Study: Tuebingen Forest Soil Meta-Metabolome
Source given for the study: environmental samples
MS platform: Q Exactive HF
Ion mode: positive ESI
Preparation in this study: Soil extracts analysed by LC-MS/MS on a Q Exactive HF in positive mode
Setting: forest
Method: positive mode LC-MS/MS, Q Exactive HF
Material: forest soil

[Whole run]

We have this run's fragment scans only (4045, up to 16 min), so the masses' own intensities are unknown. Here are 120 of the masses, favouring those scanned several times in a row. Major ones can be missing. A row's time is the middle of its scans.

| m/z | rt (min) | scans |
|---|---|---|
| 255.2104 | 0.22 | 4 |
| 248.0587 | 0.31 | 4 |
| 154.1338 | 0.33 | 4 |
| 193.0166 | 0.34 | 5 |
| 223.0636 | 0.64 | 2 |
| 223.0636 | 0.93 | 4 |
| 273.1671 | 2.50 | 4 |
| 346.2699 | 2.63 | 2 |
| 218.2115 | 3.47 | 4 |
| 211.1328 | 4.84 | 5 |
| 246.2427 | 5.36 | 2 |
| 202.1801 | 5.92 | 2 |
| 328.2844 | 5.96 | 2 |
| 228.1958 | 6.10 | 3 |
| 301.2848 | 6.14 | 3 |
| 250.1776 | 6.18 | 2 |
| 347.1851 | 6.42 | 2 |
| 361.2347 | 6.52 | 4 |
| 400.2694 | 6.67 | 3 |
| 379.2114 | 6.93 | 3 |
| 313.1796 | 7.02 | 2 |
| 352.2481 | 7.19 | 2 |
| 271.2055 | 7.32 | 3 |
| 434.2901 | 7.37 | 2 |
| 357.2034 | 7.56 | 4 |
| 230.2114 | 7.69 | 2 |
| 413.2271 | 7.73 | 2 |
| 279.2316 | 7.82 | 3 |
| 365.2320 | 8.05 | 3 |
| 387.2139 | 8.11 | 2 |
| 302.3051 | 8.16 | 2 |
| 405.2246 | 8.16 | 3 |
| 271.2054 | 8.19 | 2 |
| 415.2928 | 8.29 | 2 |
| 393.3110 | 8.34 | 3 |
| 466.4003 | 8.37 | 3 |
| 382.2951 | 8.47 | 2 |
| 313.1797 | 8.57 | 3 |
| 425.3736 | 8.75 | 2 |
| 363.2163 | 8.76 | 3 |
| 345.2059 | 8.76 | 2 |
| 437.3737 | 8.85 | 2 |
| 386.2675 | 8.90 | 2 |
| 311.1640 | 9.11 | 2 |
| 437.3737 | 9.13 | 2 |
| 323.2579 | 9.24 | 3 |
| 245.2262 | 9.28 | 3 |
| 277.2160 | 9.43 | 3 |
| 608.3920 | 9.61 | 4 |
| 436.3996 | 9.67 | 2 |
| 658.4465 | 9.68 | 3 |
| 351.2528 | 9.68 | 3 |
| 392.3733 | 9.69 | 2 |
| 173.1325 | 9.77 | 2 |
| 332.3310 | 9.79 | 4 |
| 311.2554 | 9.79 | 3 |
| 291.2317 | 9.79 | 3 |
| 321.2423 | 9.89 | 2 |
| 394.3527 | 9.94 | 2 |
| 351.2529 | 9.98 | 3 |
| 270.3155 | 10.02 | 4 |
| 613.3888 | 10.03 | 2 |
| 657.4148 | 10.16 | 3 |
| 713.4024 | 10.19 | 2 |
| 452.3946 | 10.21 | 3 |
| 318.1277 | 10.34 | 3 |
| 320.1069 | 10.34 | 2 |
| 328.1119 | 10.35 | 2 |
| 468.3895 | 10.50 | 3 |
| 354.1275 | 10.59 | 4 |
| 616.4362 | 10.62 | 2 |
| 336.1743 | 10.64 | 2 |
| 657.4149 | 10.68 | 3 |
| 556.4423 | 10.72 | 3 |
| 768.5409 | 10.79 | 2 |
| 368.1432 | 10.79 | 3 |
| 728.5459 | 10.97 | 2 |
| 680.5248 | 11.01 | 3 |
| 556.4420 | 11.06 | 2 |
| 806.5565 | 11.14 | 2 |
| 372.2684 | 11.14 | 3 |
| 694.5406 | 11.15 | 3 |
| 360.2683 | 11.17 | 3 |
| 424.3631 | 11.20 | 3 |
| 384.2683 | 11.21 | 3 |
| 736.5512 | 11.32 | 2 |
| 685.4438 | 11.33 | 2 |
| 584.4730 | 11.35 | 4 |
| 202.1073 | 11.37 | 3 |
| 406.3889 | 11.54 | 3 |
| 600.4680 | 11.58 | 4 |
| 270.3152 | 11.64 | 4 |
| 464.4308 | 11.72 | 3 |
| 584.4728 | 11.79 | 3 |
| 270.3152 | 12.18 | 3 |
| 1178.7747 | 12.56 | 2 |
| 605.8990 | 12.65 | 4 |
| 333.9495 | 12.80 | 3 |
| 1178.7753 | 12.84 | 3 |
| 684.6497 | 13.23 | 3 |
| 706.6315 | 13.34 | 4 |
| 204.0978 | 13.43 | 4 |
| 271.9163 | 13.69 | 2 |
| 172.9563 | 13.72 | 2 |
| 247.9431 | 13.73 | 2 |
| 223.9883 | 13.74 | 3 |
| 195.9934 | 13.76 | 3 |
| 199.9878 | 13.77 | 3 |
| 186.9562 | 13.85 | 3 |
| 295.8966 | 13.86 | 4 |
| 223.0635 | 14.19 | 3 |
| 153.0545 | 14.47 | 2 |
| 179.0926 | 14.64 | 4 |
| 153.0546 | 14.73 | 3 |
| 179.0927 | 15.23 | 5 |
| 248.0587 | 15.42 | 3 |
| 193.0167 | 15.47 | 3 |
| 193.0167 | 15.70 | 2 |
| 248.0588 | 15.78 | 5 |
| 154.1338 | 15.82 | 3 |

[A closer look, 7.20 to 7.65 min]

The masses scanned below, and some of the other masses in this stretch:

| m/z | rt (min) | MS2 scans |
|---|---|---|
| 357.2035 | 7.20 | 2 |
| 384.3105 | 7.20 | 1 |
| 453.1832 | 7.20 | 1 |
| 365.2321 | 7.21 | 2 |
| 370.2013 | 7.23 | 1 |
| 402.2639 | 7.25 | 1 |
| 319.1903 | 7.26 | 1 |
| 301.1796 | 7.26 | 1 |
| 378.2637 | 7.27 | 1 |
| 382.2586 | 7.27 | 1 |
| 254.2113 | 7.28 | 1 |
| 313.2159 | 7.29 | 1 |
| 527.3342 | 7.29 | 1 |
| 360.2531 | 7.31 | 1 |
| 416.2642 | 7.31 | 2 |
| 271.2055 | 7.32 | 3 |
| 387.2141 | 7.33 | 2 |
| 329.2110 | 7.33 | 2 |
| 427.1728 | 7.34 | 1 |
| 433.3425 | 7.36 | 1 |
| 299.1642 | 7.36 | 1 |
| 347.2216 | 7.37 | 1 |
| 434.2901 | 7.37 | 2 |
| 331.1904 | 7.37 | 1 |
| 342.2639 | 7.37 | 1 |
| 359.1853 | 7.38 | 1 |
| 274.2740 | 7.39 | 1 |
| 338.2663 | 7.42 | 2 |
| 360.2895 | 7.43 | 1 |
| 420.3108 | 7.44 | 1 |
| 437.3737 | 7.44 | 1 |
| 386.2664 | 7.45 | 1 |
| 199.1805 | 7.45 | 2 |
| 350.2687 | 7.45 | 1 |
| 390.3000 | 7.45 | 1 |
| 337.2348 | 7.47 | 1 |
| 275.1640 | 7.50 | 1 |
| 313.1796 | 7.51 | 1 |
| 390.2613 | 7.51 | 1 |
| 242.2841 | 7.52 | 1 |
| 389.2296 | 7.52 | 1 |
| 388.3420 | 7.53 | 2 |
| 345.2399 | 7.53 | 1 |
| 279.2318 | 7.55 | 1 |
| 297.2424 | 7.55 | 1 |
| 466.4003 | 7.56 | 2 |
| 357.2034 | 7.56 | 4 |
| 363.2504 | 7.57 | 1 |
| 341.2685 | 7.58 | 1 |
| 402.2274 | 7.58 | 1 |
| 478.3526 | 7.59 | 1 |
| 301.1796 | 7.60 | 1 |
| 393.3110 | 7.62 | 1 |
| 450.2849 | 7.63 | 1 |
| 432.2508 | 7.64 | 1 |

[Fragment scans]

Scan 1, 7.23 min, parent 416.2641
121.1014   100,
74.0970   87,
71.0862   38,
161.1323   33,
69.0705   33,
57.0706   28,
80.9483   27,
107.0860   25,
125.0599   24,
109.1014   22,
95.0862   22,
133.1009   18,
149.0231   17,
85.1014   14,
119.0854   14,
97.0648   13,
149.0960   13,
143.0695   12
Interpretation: Ion formula C21H38NO7+; adduct and structure open.
Annotated peaks:
- 161.1323 C12H17+
- 149.0960 C10H13O+
- 149.0231 C8H5O3+
- 143.0695 C7H11O3+
- 125.0599 C7H9O2+
- 119.0854 C9H11+
- 109.1014 C8H13+
- 107.0860 C8H11+
- 97.0648 C6H9O+
- 95.0862 C7H11+
- 85.1014 C6H13+
- 71.0862 C5H11+
- 69.0705 C5H9+
- 57.0706 C4H9+

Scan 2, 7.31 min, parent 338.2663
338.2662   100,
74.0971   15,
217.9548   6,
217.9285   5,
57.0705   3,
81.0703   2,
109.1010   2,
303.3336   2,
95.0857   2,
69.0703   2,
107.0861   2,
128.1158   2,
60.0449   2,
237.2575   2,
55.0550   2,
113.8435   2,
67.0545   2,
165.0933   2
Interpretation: Ion formula C18H37NNaO3+; adduct and structure open. Another ion of the same compound would help confirm this.
Annotated peaks:
- 338.2662 C18H37NNaO3+ (precursor)
- 237.2575 C17H33+
- 109.1010 C8H13+
- 107.0861 C8H11+
- 95.0857 C7H11+
- 81.0703 C6H9+
- 74.0971 C4H12N+
- 69.0703 C5H9+
- 67.0545 C5H7+
- 60.0449 C2H6NO+
- 57.0705 C4H9+
- 55.0550 C4H7+

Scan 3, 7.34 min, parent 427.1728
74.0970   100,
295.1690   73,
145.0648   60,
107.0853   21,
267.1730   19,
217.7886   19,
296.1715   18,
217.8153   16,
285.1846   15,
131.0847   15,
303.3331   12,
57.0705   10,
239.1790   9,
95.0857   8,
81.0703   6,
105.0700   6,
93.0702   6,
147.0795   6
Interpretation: Best ion formula, uncertain: C22H28NaO7+. Another ion of the same compound would help confirm this.
Annotated peaks:
- 295.1690 C20H23O2+
- 285.1846 C19H25O2+
- 267.1730 C17H24NaO+
- 239.1790 C18H23+
- 145.0648 C10H9O+
- 107.0853 C8H11+
- 105.0700 C8H9+
- 95.0857 C7H11+
- 93.0702 C7H9+
- 81.0703 C6H9+
- 57.0705 C4H9+

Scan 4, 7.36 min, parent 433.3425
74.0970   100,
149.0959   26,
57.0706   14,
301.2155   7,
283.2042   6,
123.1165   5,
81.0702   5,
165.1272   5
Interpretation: Tentative formulas, best first: C26H45N2O3+, score 0.66. The first would be C26H44N2O3 as [M+H]+. Under C26H45N2O3+: assigned ions: 165.1272 C11H17O+, 149.0959 C10H13O+, 123.1165 C9H15+, 81.0702 C6H9+, 74.0970 C4H12N+, 57.0706 C4H9+.

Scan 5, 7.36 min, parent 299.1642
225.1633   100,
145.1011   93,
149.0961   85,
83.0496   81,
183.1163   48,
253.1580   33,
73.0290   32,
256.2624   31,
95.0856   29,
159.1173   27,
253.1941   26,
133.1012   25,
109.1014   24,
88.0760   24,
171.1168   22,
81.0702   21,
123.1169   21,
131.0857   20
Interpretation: Ion formula C19H23O3+; adduct and structure open.
Annotated peaks:
- 225.1633 C17H21+
- 183.1163 C14H15+
- 171.1168 C13H15+
- 159.1173 C12H15+
- 149.0961 C10H13O+
- 145.1011 C11H13+
- 131.0857 C10H11+
- 123.1169 C9H15+
- 109.1014 C8H13+
- 95.0856 C7H11+
- 83.0496 C5H7O+
- 81.0702 C6H9+
- 73.0290 C3H5O2+

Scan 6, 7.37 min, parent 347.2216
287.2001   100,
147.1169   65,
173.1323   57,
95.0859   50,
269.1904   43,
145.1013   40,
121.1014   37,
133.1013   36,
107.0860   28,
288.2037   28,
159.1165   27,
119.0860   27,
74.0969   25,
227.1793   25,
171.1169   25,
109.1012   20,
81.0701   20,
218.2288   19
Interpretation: Ion formula C21H31O4+; adduct and structure open.
Annotated peaks:
- 287.2001 C19H27O2+
- 269.1904 C19H25O+
- 227.1793 C17H23+
- 173.1323 C13H17+
- 171.1169 C13H15+
- 159.1165 C12H15+
- 147.1169 C11H15+
- 145.1013 C11H13+
- 119.0860 C9H11+
- 109.1012 C8H13+
- 107.0860 C8H11+
- 95.0859 C7H11+
- 81.0701 C6H9+

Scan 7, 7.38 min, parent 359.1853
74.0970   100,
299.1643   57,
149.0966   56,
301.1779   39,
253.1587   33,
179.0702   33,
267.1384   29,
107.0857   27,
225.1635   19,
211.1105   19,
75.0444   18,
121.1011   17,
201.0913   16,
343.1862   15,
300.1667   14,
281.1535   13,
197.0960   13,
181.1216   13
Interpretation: Best ion formula, uncertain: C21H27O5+.
Annotated peaks:
- 299.1643 C19H23O3+
- 281.1535 C19H21O2+
- 267.1384 C18H19O2+
- 253.1587 C18H21O+
- 225.1635 C17H21+
- 201.0913 C13H13O2+
- 197.0960 C14H13O+
- 181.1216 C11H17O2+
- 179.0702 C10H11O3+
- 149.0966 C10H13O+
- 107.0857 C8H11+
- 75.0444 C3H7O2+

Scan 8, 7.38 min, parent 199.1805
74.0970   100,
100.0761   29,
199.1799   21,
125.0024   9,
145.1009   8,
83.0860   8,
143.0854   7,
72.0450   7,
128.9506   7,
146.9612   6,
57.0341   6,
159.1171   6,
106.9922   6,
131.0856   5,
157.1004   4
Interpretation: Ion C11H23N2O+, likely [M+H]+ of C11H22N2O; structure open.
Annotated peaks:
- 199.1799 C11H23N2O+ (precursor)
- 100.0761 C5H10NO+
- 83.0860 C6H11+
- 74.0970 C4H12N+
- 72.0450 C3H6NO+
- 57.0341 C3H5O+
Possible structures for C11H22N2O [M+H]+ (probability):
- 3-cyclohexyl-1,1-diethylurea, CCN(CC)C(=O)NC1CCCCC1 45%
- something else 55%

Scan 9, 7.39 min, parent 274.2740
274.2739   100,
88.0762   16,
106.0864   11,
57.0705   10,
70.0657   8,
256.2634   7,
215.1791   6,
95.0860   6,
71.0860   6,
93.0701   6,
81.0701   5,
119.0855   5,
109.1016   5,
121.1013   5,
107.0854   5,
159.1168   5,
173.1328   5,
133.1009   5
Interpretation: Ion formula C16H36NO2+; adduct and structure open.
Annotated peaks:
- 274.2739 C16H36NO2+ (precursor)
- 256.2634 C16H34NO+
- 109.1016 C8H13+
- 107.0854 C8H11+
- 95.0860 C7H11+
- 93.0701 C7H9+
- 81.0701 C6H9+
- 71.0860 C5H11+
- 57.0705 C4H9+

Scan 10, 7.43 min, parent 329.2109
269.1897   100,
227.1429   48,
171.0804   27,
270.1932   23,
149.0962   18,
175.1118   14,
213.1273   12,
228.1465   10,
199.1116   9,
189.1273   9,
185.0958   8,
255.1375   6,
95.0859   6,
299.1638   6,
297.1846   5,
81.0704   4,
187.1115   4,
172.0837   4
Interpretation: Ion formula C21H29O3+; adduct and structure open.
Annotated peaks:
- 299.1638 C19H23O3+
- 297.1846 C20H25O2+
- 269.1897 C19H25O+
- 255.1375 C17H19O2+
- 227.1429 C16H19O+
- 213.1273 C15H17O+
- 199.1116 C14H15O+
- 189.1273 C13H17O+
- 187.1115 C13H15O+
- 185.0958 C13H13O+
- 175.1118 C12H15O+
- 171.0804 C12H11O+
- 149.0962 C10H13O+
- 95.0859 C7H11+
- 81.0704 C6H9+

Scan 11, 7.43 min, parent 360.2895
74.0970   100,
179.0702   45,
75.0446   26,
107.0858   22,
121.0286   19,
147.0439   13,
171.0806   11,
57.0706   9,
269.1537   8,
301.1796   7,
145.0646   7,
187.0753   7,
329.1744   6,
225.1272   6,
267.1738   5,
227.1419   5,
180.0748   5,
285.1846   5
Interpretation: Best ion formula, uncertain: C23H38NO2+.
Annotated peaks:
- 187.0753 C12H11O2+
- 171.0806 C12H11O+
- 147.0439 C9H7O2+
- 145.0646 C10H9O+
- 121.0286 C7H5O2+
- 107.0858 C8H11+
- 75.0446 C3H7O2+
- 74.0970 C4H12N+
- 57.0706 C4H9+

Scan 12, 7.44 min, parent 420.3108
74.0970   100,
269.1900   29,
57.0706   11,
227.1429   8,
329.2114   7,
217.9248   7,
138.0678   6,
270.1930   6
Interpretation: Ion formula C25H42NO4+; adduct and structure open.
Annotated peaks:
- 227.1429 C16H19O+
- 57.0706 C4H9+

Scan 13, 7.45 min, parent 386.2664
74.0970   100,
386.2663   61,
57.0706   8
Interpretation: Ion formula C22H37NNaO3+; adduct and structure open. Another ion of the same compound would help confirm this.
Annotated peaks:
- 386.2663 C22H37NNaO3+ (precursor)
- 74.0970 C4H12N+
- 57.0706 C4H9+

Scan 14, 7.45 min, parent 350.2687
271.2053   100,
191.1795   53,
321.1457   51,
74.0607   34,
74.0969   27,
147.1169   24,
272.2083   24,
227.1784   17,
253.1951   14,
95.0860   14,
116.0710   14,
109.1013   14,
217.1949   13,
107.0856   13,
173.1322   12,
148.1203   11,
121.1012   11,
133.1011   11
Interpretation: Ion formula C21H36NO3+; adduct and structure open.
Annotated peaks:
- 271.2053 C19H27O+
- 253.1951 C19H25+
- 217.1949 C16H25+
- 191.1795 C14H23+
- 173.1322 C13H17+
- 147.1169 C11H15+
- 109.1013 C8H13+
- 107.0856 C8H11+
- 95.0860 C7H11+

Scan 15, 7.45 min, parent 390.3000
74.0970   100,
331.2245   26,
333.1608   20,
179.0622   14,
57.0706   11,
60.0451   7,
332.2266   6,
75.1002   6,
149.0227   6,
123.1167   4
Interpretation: Ion formula C24H40NO3+; adduct and structure open.
Annotated peaks:
- 149.0227 C8H5O3+
- 123.1167 C9H15+
- 74.0970 C4H12N+
- 60.0451 C2H6NO+
- 57.0706 C4H9+

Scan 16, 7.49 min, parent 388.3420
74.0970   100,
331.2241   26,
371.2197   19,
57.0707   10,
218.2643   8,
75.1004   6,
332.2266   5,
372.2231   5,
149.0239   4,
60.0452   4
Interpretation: Best ion formula, uncertain: C22H46NO4+. A better scan would help confirm this.
Annotated peaks:
- 74.0970 C4H12N+
- 60.0452 C2H6NO+
- 57.0707 C4H9+

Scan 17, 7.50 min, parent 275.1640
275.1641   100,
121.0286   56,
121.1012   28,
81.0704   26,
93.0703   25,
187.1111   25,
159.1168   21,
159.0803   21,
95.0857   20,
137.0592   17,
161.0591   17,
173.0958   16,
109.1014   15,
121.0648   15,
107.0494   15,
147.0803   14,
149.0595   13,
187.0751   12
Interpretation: Ion formula C17H23O3+; adduct and structure open.
Annotated peaks:
- 275.1641 C17H23O3+ (precursor)
- 187.1111 C13H15O+
- 187.0751 C12H11O2+
- 173.0958 C12H13O+
- 161.0591 C10H9O2+
- 159.1168 C12H15+
- 159.0803 C11H11O+
- 149.0595 C9H9O2+
- 147.0803 C10H11O+
- 137.0592 C8H9O2+
- 121.0648 C8H9O+
- 121.0286 C7H5O2+
- 109.1014 C8H13+
- 107.0494 C7H7O+
- 95.0857 C7H11+
- 93.0703 C7H9+
- 81.0704 C6H9+

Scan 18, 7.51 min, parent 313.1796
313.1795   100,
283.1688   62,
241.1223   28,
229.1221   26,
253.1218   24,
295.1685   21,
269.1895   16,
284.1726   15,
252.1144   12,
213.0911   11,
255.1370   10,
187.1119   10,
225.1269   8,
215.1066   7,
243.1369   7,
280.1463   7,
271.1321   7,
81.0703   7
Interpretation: Ion formula C20H25O3+; adduct and structure open.
Annotated peaks:
- 313.1795 C20H25O3+ (precursor)
- 283.1688 C19H23O2+
- 280.1463 C19H20O2+•
- 269.1895 C19H25O+
- 253.1218 C17H17O2+
- 252.1144 C17H16O2+•
- 241.1223 C16H17O2+
- 229.1221 C15H17O2+
- 225.1269 C16H17O+
- 215.1066 C14H15O2+
- 213.0911 C14H13O2+
- 187.1119 C13H15O+
- 81.0703 C6H9+

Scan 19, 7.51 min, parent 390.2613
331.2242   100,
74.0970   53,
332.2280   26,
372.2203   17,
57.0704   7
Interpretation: Best ion formula, uncertain: C21H37NNaO4+. Another ion of the same compound would help confirm this.
Annotated peaks:
- 331.2242 C19H32NaO3+
- 74.0970 C4H12N+
- 57.0704 C4H9+

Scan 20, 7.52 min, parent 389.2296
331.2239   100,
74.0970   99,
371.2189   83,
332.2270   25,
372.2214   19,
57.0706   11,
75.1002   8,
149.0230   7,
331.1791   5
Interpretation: Ion C21H34NaO5+, likely [M+Na]+ of C21H34O5; structure open. Another ion of the same compound would help confirm this.
Annotated peaks:
- 371.2189 C21H32NaO4+
- 331.2239 C19H32NaO3+
- 149.0230 C8H5O3+
- 57.0706 C4H9+

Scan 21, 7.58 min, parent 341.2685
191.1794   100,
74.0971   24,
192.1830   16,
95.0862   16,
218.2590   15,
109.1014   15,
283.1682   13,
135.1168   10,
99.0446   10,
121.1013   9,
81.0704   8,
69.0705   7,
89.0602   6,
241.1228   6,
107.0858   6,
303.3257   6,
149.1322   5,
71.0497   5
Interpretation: Ion C20H37O4+, likely [M+H]+ of C20H36O4; structure open.
Annotated peaks:
- 191.1794 C14H23+
- 149.1322 C11H17+
- 135.1168 C10H15+
- 109.1014 C8H13+
- 107.0858 C8H11+
- 99.0446 C5H7O2+
- 95.0862 C7H11+
- 81.0704 C6H9+
- 71.0497 C4H7O+
- 69.0705 C5H9+

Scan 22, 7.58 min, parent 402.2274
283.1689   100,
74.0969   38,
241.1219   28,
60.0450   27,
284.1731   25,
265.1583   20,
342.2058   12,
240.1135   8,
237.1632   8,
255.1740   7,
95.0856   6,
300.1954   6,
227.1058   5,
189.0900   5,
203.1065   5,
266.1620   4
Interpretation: Ion C23H32NO5+, likely [M+H]+ of C23H31NO5; structure open.
Annotated peaks:
- 300.1954 C19H26NO2+
- 283.1689 C19H23O2+
- 265.1583 C19H21O+
- 255.1740 C18H23O+
- 241.1219 C16H17O2+
- 237.1632 C18H21+
- 203.1065 C13H15O2+
- 95.0856 C7H11+
- 74.0969 C4H12N+
- 60.0450 C2H6NO+

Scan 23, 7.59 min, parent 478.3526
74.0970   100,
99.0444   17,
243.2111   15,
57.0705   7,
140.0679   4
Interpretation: Tentative formulas, best first: C28H48NO5+, score 0.84. The first would be C28H47NO5 as [M+H]+. Under C28H48NO5+: fragment formulas: 243.2111 C18H27+, 99.0444 C5H7O2+, 74.0970 C4H12N+, 57.0705 C4H9+.

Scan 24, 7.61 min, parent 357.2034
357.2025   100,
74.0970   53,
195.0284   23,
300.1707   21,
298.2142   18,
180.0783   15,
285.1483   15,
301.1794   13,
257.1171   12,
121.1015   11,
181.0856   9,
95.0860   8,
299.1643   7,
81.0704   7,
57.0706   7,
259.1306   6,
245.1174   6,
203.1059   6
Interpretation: Ion formula C20H30NaO4+; adduct and structure open. A better scan would help confirm this.

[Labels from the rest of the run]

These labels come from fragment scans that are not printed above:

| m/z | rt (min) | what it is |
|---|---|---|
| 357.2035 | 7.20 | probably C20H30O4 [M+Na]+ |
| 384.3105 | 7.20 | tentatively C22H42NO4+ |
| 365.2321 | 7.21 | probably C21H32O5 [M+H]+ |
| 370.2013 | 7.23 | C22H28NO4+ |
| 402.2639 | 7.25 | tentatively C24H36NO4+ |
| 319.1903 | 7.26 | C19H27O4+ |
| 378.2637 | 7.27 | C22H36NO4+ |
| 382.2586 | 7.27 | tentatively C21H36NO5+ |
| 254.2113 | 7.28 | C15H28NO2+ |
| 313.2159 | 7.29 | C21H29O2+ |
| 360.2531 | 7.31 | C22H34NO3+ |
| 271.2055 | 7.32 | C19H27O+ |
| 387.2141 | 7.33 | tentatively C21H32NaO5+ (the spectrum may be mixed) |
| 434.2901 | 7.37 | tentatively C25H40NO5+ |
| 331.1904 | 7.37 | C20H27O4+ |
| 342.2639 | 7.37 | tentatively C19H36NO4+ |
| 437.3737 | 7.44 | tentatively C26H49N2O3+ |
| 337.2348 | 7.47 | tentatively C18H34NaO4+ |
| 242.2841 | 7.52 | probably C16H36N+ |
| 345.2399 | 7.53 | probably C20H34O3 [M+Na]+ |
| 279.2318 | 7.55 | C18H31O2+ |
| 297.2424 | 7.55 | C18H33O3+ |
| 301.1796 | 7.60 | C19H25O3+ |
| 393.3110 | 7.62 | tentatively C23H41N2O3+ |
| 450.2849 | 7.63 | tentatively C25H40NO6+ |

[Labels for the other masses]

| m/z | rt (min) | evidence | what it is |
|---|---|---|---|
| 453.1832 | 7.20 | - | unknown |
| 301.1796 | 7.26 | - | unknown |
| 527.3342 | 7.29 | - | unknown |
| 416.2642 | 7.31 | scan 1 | C21H38NO7+ |
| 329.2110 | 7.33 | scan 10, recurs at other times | C21H29O3+ (perhaps background, or a peak's tail) |
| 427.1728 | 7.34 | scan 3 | tentatively C22H28NaO7+ |
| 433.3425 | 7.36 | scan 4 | unknown |
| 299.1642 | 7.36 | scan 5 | C19H23O3+ |
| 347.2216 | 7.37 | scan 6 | C21H31O4+ |
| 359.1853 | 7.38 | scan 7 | tentatively C21H27O5+ |
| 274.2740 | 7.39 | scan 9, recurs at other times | C16H36NO2+ (perhaps background, or a peak's tail) |
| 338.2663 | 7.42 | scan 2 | probably C18H37NNaO3+ |
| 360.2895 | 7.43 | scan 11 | tentatively C23H38NO2+ |
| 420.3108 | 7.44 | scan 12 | C25H42NO4+ |
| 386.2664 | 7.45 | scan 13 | probably C22H37NNaO3+ |
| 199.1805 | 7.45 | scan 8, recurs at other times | probably C11H22N2O [M+H]+ (perhaps background, or a peak's tail) |
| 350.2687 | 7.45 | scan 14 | C21H36NO3+ |
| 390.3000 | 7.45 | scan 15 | C24H40NO3+ |
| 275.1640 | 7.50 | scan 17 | C17H23O3+ |
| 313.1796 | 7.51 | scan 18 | C20H25O3+ |
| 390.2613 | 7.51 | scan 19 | tentatively C21H37NNaO4+ |
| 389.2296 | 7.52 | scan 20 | probably C21H34O5 [M+Na]+ |
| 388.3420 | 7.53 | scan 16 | tentatively C22H46NO4+ |
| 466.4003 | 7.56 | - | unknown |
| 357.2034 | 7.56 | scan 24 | probably C20H30NaO4+ |
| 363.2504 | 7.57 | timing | probably [M+Na]+ of the molecule that gives 341.2685 (C20H36O4) |
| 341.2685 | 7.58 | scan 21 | probably C20H36O4 [M+H]+ |
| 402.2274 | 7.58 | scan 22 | probably C23H31NO5 [M+H]+ |
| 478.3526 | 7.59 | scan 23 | unknown |
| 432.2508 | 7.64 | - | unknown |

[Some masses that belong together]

- At 7.58 min, 2 masses probably come from one molecule, C20H36O4: 341.2685 [M+H]+ and 363.2504 [M+Na]+.